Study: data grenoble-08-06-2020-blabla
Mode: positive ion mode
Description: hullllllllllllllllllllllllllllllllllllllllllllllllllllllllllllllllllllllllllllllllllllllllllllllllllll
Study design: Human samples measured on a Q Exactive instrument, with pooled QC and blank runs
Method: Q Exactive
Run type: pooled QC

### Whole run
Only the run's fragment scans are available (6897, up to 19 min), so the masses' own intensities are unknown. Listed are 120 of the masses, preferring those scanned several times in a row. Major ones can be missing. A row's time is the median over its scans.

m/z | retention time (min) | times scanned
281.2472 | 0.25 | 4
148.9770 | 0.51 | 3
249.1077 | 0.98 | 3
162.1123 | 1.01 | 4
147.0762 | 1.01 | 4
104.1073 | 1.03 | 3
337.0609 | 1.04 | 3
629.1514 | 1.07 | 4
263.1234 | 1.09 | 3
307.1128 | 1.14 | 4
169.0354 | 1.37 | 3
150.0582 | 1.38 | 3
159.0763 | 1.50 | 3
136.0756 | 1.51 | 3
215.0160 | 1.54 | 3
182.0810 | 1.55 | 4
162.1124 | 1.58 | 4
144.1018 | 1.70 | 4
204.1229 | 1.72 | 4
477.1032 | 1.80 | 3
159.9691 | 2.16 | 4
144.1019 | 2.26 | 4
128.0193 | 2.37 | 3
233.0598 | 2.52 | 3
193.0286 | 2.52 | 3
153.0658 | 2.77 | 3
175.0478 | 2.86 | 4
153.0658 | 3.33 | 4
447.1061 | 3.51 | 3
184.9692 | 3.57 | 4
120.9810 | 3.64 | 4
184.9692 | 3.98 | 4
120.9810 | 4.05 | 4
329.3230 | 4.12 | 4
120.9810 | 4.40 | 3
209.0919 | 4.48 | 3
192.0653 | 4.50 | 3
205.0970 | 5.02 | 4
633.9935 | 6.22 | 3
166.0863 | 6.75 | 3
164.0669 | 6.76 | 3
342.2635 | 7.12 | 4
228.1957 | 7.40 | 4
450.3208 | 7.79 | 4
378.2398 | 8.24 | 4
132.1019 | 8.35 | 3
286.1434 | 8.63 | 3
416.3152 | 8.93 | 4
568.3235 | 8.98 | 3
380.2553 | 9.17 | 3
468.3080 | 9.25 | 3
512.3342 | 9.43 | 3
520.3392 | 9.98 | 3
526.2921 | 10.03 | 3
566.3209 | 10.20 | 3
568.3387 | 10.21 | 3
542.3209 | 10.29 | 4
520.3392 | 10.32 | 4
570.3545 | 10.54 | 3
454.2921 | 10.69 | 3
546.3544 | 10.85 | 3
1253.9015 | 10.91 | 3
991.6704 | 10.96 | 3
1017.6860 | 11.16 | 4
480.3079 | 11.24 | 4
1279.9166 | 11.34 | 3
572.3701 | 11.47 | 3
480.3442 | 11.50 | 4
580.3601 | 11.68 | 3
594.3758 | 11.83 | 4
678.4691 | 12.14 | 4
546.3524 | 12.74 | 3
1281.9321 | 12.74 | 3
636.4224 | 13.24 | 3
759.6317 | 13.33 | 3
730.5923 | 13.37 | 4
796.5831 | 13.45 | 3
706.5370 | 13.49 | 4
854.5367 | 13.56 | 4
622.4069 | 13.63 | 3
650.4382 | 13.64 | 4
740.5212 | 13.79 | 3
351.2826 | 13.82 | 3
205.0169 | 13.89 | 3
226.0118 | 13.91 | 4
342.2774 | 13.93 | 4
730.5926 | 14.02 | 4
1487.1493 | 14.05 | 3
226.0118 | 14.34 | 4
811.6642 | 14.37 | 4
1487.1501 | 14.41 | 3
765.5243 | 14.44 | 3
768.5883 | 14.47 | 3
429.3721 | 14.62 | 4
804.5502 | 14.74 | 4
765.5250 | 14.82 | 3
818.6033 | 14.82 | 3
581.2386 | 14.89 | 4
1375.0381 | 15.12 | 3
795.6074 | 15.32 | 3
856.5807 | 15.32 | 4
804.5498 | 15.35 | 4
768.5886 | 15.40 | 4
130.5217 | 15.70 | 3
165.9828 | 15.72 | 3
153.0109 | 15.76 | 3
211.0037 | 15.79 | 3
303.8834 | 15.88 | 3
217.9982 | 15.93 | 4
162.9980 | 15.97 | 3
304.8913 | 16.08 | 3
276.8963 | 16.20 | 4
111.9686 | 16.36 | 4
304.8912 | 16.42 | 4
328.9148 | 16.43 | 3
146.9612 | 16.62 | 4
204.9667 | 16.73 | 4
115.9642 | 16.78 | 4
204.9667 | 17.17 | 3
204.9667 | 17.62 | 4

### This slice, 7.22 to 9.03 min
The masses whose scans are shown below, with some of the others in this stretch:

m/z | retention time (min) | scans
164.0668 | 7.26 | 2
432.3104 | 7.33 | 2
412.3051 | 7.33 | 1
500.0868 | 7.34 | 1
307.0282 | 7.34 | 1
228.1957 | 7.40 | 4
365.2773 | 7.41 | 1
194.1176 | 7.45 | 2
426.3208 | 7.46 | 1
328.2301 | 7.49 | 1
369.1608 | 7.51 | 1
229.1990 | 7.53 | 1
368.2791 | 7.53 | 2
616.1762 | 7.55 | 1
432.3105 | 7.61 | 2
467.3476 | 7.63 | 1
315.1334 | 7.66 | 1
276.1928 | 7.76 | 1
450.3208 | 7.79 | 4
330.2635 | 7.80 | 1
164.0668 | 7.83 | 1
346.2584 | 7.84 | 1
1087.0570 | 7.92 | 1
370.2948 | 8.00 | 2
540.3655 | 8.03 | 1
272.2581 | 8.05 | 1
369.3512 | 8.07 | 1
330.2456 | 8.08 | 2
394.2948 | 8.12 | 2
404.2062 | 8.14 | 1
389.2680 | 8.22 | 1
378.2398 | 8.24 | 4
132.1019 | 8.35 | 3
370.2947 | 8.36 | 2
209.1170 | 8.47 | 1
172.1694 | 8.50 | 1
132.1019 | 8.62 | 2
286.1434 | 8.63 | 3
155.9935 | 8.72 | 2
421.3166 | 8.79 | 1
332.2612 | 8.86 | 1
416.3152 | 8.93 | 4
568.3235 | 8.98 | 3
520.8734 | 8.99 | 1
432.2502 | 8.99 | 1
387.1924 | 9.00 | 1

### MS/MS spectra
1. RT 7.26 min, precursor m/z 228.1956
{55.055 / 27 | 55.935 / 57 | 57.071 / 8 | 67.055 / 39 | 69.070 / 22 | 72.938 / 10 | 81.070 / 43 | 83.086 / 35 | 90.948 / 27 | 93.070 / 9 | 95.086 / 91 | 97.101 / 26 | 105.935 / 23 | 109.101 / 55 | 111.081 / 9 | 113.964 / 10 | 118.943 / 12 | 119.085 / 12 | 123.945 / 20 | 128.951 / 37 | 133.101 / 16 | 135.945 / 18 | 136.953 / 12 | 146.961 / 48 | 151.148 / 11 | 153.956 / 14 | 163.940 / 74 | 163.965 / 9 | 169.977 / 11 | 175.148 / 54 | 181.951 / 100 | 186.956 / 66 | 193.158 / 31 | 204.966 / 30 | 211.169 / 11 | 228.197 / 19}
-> Ion formula probably C13H26NO2+. Some main peaks are unassigned, so the spectrum may be mixed.

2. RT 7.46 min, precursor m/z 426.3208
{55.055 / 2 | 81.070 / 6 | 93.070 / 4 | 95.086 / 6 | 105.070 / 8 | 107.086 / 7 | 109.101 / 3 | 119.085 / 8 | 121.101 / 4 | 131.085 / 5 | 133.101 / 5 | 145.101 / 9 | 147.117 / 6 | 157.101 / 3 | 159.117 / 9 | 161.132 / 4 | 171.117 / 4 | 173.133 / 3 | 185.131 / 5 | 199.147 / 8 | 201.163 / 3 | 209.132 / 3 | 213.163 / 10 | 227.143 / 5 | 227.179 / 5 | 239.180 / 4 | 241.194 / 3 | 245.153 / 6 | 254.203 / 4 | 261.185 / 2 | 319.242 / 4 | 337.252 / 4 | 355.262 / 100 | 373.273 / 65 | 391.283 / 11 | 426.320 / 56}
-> The ion is C24H44NO5+.

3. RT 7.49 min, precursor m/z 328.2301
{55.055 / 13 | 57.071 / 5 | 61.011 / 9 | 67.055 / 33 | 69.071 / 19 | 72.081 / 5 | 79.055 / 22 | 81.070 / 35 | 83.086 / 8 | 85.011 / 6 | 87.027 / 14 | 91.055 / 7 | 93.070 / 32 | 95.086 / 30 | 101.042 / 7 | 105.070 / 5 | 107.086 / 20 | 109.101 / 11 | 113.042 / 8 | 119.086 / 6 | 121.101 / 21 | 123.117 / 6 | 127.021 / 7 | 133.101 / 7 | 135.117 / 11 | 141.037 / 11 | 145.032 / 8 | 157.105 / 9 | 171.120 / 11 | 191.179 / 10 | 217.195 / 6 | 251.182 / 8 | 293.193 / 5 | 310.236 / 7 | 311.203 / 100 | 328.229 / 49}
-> Ion formula probably C18H34NO2S+.
Peaks:
- 55.055 = C4H7+
- 57.071 = C4H9+
- 61.011 = C2H5S+
- 67.055 = C5H7+
- 69.071 = C5H9+
- 72.081 = C4H10N+
- 79.055 = C6H7+
- 81.070 = C6H9+
- 83.086 = C6H11+
- 85.011 = C4H5S+
- 87.027 = C4H7S+
- 91.055 = C7H7+
- 93.070 = C7H9+
- 95.086 = C7H11+
- 101.042 = C5H9S+
- 105.070 = C8H9+
- 107.086 = C8H11+
- 109.101 = C8H13+
- 113.042 = C6H9S+
- 119.086 = C9H11+
- 121.101 = C9H13+
- 123.117 = C9H15+
- 127.021 = C6H7OS+
- 133.101 = C10H13+
- 135.117 = C10H15+
- 141.037 = C7H9OS+
- 145.032 = C6H9O2S+
- 157.105 = C9H17S+
- 171.120 = C10H19S+
- 217.195 = C16H25+
- 328.229 = C18H34NO2S+ (precursor)

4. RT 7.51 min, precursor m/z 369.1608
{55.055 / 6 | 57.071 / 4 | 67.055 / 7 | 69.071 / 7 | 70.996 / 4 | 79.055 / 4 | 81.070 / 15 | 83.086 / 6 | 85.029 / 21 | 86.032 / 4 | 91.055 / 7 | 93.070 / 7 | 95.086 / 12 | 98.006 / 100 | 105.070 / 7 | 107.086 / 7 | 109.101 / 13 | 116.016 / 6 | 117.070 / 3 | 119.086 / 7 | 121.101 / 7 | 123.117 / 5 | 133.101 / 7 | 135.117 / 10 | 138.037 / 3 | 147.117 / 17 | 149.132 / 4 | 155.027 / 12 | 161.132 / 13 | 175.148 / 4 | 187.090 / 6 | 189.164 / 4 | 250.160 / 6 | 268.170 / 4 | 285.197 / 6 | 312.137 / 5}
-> By mass alone: 147.117 C11H15+, 135.117 C10H15+, 133.101 C10H13+, 121.101 C9H13+, 119.086 C9H11+, 109.101 C8H13+, 107.086 C8H11+, 105.070 C8H9+, 95.086 C7H11+, 93.070 C7H9+, 91.055 C7H7+, 85.029 C4H5O2+, 83.086 C6H11+, 81.070 C6H9+. No formula scored well. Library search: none.

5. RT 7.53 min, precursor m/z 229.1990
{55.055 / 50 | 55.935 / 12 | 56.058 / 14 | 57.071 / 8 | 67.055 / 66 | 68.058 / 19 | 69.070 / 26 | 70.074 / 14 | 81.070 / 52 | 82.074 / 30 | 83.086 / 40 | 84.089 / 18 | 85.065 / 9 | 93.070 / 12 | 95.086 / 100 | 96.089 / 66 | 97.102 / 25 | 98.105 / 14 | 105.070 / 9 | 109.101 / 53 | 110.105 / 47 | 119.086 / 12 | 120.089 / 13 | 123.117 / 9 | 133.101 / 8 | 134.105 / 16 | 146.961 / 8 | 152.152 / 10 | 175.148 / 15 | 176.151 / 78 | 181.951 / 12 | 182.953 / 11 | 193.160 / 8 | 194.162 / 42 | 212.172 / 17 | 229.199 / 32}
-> The ion is C13H26NO2+. What was isolated is the M+1 isotope of that ion.

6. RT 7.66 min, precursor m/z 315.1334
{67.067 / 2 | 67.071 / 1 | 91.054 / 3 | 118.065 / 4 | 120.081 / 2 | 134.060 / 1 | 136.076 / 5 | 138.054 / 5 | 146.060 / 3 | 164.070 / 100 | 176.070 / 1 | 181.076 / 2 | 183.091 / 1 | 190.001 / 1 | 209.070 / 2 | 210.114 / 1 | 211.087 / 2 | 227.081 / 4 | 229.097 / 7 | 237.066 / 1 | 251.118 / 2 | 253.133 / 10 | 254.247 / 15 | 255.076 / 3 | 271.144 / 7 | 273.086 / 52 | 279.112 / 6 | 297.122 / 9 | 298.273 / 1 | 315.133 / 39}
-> Ion C17H19N2O4+, likely [M+H]+ of C17H18N2O4; structure open.
Peaks:
- 118.065 = C8H8N+
- 136.076 = C8H10NO+
- 138.054 = C7H8NO2+
- 164.070 = C9H10NO2+
- 315.133 = C17H19N2O4+ (precursor)

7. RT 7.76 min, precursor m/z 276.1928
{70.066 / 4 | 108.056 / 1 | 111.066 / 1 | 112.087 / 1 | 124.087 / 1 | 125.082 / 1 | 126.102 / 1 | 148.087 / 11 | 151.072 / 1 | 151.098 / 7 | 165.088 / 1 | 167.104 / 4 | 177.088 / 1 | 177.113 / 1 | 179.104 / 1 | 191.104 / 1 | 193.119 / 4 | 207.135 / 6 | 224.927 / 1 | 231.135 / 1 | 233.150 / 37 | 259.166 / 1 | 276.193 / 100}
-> Ion C13H22N7+, likely [M+H]+ of C13H21N7; structure open. Class: Diazinanes.
Possible structures for C13H21N7 [M+H]+ (probability):
- 0.18 C=CCNc1nc(NCC=C)nc(N2CCNCC2)n1
- 0.09 CCC=Nc1nc(N=CCC)nc(N2CCNCC2)n1
- 0.03 CC=CNc1nc(NC=CC)nc(N2CCNCC2)n1
- 0.70 none of these
Peaks:
- 70.066 = C4H8N+
- 148.087 = C8H10N3+
- 151.098 = C7H11N4+
- 167.104 = C6H11N6+
- 193.119 = C8H13N6+ loss of C5H9N
- 207.135 = C9H15N6+ loss of C4H7N
- 233.150 = C11H17N6+ loss of C2H5N
- 276.193 = C13H22N7+ (precursor)

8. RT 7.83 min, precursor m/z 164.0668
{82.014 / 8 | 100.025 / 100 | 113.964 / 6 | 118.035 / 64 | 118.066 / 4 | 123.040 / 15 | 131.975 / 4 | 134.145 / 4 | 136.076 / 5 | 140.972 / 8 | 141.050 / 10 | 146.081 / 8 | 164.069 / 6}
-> Probably not a sample metabolite as such: magnesium adduct ion, MgC6H10N3O+.

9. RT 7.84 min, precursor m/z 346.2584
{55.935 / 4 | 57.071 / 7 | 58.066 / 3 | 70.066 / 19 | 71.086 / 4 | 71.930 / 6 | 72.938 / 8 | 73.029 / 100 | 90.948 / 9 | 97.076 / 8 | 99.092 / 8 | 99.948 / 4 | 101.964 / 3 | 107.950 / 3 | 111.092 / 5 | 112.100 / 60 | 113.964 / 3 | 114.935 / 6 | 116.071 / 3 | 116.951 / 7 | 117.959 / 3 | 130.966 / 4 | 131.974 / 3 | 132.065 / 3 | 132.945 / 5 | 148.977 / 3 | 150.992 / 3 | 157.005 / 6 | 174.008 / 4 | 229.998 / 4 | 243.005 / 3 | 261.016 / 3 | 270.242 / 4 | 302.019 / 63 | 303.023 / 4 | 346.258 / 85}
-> By mass alone: 111.092 C6H11N2+, 99.092 C5H11N2+, 97.076 C5H9N2+, 73.029 C3H5O2+, 70.066 C4H8N+. Often a marker: 70.066 (proline immonium); isomers are possible. No formula scored well. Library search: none.

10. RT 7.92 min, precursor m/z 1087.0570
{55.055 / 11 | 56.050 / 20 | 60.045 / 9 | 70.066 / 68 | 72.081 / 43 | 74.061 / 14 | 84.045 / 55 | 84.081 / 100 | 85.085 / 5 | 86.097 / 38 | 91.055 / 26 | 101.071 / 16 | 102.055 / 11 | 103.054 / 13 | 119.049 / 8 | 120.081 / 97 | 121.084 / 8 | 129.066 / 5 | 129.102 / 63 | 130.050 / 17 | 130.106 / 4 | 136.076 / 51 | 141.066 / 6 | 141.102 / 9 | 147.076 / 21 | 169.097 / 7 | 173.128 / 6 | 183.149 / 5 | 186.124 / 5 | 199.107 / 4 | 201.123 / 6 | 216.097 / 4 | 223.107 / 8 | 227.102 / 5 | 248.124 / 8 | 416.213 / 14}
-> By mass alone: 147.076 C5H11N2O3+, 141.066 C6H9N2O2+, 136.076 C8H10NO+, 130.050 C5H8NO3+, 129.102 C6H13N2O+, 129.066 C5H9N2O2+, 120.081 C8H10N+, 103.054 C8H7+, 102.055 C4H8NO2+, 101.071 C4H9N2O+, 91.055 C7H7+, 86.097 C5H12N+, 84.081 C5H10N+, 84.045 C4H6NO+, 74.061 C3H8NO+, 72.081 C4H10N+. Often a marker: 136.076 (tyrosine immonium), 120.081 (phenylalanine immonium), 91.055 (benzyl or tropylium); isomers are possible. No formula scored well. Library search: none.

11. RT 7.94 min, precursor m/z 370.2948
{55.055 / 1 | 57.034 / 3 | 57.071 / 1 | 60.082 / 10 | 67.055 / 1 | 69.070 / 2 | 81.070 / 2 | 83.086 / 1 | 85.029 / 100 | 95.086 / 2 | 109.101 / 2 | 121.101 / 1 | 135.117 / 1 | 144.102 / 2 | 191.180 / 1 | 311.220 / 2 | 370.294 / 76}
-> Ion C21H40NO4+, likely [M]+ of C21H40NO4; structure open. Class: Fatty Acyls.
Peaks:
- 60.082 = C3H10N+
- 85.029 = C4H5O2+
- 370.294 = C21H40NO4+ (precursor)

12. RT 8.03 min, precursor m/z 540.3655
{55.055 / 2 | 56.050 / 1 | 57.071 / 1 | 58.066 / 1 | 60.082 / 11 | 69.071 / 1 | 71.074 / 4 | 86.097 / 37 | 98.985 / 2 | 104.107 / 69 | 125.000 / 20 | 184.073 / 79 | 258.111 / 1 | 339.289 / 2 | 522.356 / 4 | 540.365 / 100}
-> Ion C26H55NO8P+, likely [M+H]+ of C26H54NO8P; structure open. Class: Glycerophospholipids.
Peaks:
- 60.082 = C3H10N+
- 86.097 = C5H12N+
- 104.107 = C5H14NO+
- 125.000 = C2H6O4P+
- 184.073 = C5H15NO4P+
- 522.356 = C26H53NO7P+ loss of H2O
- 540.365 = C26H55NO8P+ (precursor)

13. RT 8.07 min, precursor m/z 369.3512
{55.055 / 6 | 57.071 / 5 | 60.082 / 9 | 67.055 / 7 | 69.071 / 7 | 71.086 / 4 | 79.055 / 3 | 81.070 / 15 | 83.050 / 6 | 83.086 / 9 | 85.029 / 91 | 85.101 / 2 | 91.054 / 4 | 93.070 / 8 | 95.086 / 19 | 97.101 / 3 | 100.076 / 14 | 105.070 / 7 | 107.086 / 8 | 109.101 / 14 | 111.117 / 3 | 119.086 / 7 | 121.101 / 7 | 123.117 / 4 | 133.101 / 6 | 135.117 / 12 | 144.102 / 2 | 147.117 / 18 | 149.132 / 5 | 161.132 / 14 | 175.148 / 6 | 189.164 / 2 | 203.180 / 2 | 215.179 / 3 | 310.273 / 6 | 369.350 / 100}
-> By mass alone: 135.117 C10H15+, 133.101 C10H13+, 121.101 C9H13+, 119.086 C9H11+, 109.101 C8H13+, 107.086 C8H11+, 105.070 C8H9+, 100.076 C5H10NO+, 95.086 C7H11+, 93.070 C7H9+, 85.029 C4H5O2+, 83.086 C6H11+, 83.050 C5H7O+, 81.070 C6H9+, 67.055 C5H7+. Often a marker: 85.029 (the acylcarnitine marker); isomers are possible. No formula scored well. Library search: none.

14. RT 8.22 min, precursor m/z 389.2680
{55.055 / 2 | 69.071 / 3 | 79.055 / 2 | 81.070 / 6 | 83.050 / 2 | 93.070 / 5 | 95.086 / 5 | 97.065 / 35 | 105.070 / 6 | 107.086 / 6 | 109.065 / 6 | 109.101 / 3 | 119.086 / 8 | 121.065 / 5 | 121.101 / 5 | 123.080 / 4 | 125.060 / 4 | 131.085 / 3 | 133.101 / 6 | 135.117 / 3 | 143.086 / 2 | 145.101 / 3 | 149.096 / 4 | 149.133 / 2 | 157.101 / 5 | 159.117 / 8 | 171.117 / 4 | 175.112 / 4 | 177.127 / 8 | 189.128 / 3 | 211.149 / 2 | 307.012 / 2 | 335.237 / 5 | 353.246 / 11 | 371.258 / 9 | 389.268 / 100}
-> Likely 7alpha-hydroxy-3-oxochol-4-en-24-oate, CC(CCC(=O)O)C1CCC2C3C(O)CC4=CC(=O)CCC4(C)C3CCC12C or a close isomer (C24H36O4, [M+H]+). Class: Steroids and steroid derivatives.
Possible structures for C24H36O4 [M+H]+ (probability):
- 0.43 7alpha-hydroxy-3-oxochol-4-en-24-oate, CC(CCC(=O)O)C1CCC2C3C(O)CC4=CC(=O)CCC4(C)C3CCC12C
- 0.05 6beta-Hydroxy-3-oxochol-4-en-24-oic Acid, CC(CCC(=O)O)C1CCC2C3CC(O)C4=CC(=O)CCC4(C)C3CCC12C
- 0.04 CC(CCC(=O)O)C1CCC2C3CCC4=CC(=O)CCC4(C)C3(O)CCC12C
- 0.48 none of these
Peaks:
- 55.055 = C4H7+
- 69.071 = C5H9+
- 79.055 = C6H7+
- 81.070 = C6H9+
- 83.050 = C5H7O+
- 93.070 = C7H9+
- 95.086 = C7H11+
- 97.065 = C6H9O+
- 105.070 = C8H9+
- 107.086 = C8H11+
- 109.065 = C7H9O+
- 109.101 = C8H13+
- 119.086 = C9H11+
- 121.065 = C8H9O+
- 121.101 = C9H13+
- 123.080 = C8H11O+
- 125.060 = C7H9O2+
- 131.085 = C10H11+
- 133.101 = C10H13+
- 135.117 = C10H15+
- 143.086 = C11H11+
- 145.101 = C11H13+
- 149.096 = C10H13O+
- 149.133 = C11H17+
- 157.101 = C12H13+
- 159.117 = C12H15+
- 171.117 = C13H15+
- 175.112 = C12H15O+
- 177.127 = C12H17O+
- 189.128 = C13H17O+
- 211.149 = C16H19+
- 335.237 = C24H31O+ loss of 3 H2O
- 389.268 = C24H37O4+ (precursor)

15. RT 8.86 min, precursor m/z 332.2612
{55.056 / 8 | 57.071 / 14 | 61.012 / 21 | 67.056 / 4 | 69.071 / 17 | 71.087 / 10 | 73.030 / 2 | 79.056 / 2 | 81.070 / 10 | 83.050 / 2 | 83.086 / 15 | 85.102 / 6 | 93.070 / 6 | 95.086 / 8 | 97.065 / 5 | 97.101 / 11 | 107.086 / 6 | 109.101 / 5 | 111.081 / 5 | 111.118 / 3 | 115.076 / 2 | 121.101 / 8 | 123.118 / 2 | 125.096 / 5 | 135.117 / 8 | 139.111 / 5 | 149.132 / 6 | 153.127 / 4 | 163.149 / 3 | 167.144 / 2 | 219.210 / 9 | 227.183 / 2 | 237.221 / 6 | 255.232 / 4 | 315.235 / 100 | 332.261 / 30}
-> By mass alone: 121.101 C9H13+, 109.101 C8H13+, 107.086 C8H11+, 97.101 C7H13+, 97.065 C6H9O+, 95.086 C7H11+, 93.070 C7H9+, 85.102 C6H13+, 83.086 C6H11+, 81.070 C6H9+. No formula scored well. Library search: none.

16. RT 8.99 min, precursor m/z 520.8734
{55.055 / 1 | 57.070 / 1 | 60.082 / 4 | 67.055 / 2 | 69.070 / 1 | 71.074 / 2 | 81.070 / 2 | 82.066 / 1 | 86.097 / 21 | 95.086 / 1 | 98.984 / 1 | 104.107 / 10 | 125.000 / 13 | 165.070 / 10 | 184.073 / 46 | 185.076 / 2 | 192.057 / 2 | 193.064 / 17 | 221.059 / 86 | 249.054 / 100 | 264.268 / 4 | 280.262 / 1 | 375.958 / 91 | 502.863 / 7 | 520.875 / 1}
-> By mass alone: 104.107 C5H14NO+, 86.097 C5H12N+. No formula scored well. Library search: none.

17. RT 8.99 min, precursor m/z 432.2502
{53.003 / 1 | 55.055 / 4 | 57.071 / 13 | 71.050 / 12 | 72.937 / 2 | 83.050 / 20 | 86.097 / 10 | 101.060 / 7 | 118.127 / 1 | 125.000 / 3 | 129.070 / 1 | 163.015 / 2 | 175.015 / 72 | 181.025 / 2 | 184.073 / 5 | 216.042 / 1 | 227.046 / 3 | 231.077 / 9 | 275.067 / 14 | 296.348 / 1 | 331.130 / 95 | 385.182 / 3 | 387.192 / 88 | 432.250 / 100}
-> By mass alone: 101.060 C5H9O2+, 86.097 C5H12N+, 83.050 C5H7O+, 71.050 C4H7O+. No formula scored well. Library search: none.

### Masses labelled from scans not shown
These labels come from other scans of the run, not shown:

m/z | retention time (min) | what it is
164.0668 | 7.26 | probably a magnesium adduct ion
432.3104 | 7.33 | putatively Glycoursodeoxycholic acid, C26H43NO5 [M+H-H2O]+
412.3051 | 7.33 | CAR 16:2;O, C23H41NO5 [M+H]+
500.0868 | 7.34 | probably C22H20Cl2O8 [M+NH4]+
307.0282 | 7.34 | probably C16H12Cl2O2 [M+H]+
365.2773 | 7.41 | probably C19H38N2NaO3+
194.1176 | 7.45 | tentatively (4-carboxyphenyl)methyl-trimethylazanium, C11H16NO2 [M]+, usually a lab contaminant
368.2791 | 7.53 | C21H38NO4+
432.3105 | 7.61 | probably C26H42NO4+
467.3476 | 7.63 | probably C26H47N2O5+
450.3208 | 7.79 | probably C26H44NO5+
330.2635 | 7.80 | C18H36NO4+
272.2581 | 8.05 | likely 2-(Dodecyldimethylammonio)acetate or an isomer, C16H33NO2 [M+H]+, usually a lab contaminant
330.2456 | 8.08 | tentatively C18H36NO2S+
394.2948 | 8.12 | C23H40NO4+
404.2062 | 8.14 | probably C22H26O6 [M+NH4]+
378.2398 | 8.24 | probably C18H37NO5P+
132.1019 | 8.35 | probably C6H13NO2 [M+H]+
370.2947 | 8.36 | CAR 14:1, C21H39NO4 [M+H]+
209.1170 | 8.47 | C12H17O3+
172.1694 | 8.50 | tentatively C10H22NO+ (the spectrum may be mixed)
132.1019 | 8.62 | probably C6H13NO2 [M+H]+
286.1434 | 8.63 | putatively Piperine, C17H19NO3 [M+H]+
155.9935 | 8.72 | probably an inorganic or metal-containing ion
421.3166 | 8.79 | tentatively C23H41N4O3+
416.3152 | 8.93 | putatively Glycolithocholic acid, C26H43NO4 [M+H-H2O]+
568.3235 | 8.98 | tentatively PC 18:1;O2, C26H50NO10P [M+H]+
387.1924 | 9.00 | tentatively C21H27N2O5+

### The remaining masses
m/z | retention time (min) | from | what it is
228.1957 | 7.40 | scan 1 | tentatively C13H26NO2+ (the spectrum may be mixed)
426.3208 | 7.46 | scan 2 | probably C24H44NO5+
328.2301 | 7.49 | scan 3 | tentatively C18H34NO2S+
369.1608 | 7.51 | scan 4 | not assigned
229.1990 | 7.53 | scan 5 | perhaps an isotope peak of C13H26NO2+
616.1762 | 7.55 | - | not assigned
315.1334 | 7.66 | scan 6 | probably C17H18N2O4 [M+H]+
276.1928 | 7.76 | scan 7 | probably C13H21N7 [M+H]+
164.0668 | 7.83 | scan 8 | probably a magnesium adduct ion
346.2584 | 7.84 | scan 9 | not assigned
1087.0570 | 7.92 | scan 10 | not assigned
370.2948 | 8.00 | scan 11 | probably C21H40NO4 [M]+
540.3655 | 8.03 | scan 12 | probably C26H54NO8P [M+H]+
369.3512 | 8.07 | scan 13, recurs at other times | not assigned (perhaps background, or a peak's tail)
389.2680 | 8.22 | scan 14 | likely 7alpha-hydroxy-3-oxochol-4-en-24-oate or an isomer, C24H36O4 [M+H]+
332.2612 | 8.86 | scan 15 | not assigned
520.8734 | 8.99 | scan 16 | not assigned
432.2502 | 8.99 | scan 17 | not assigned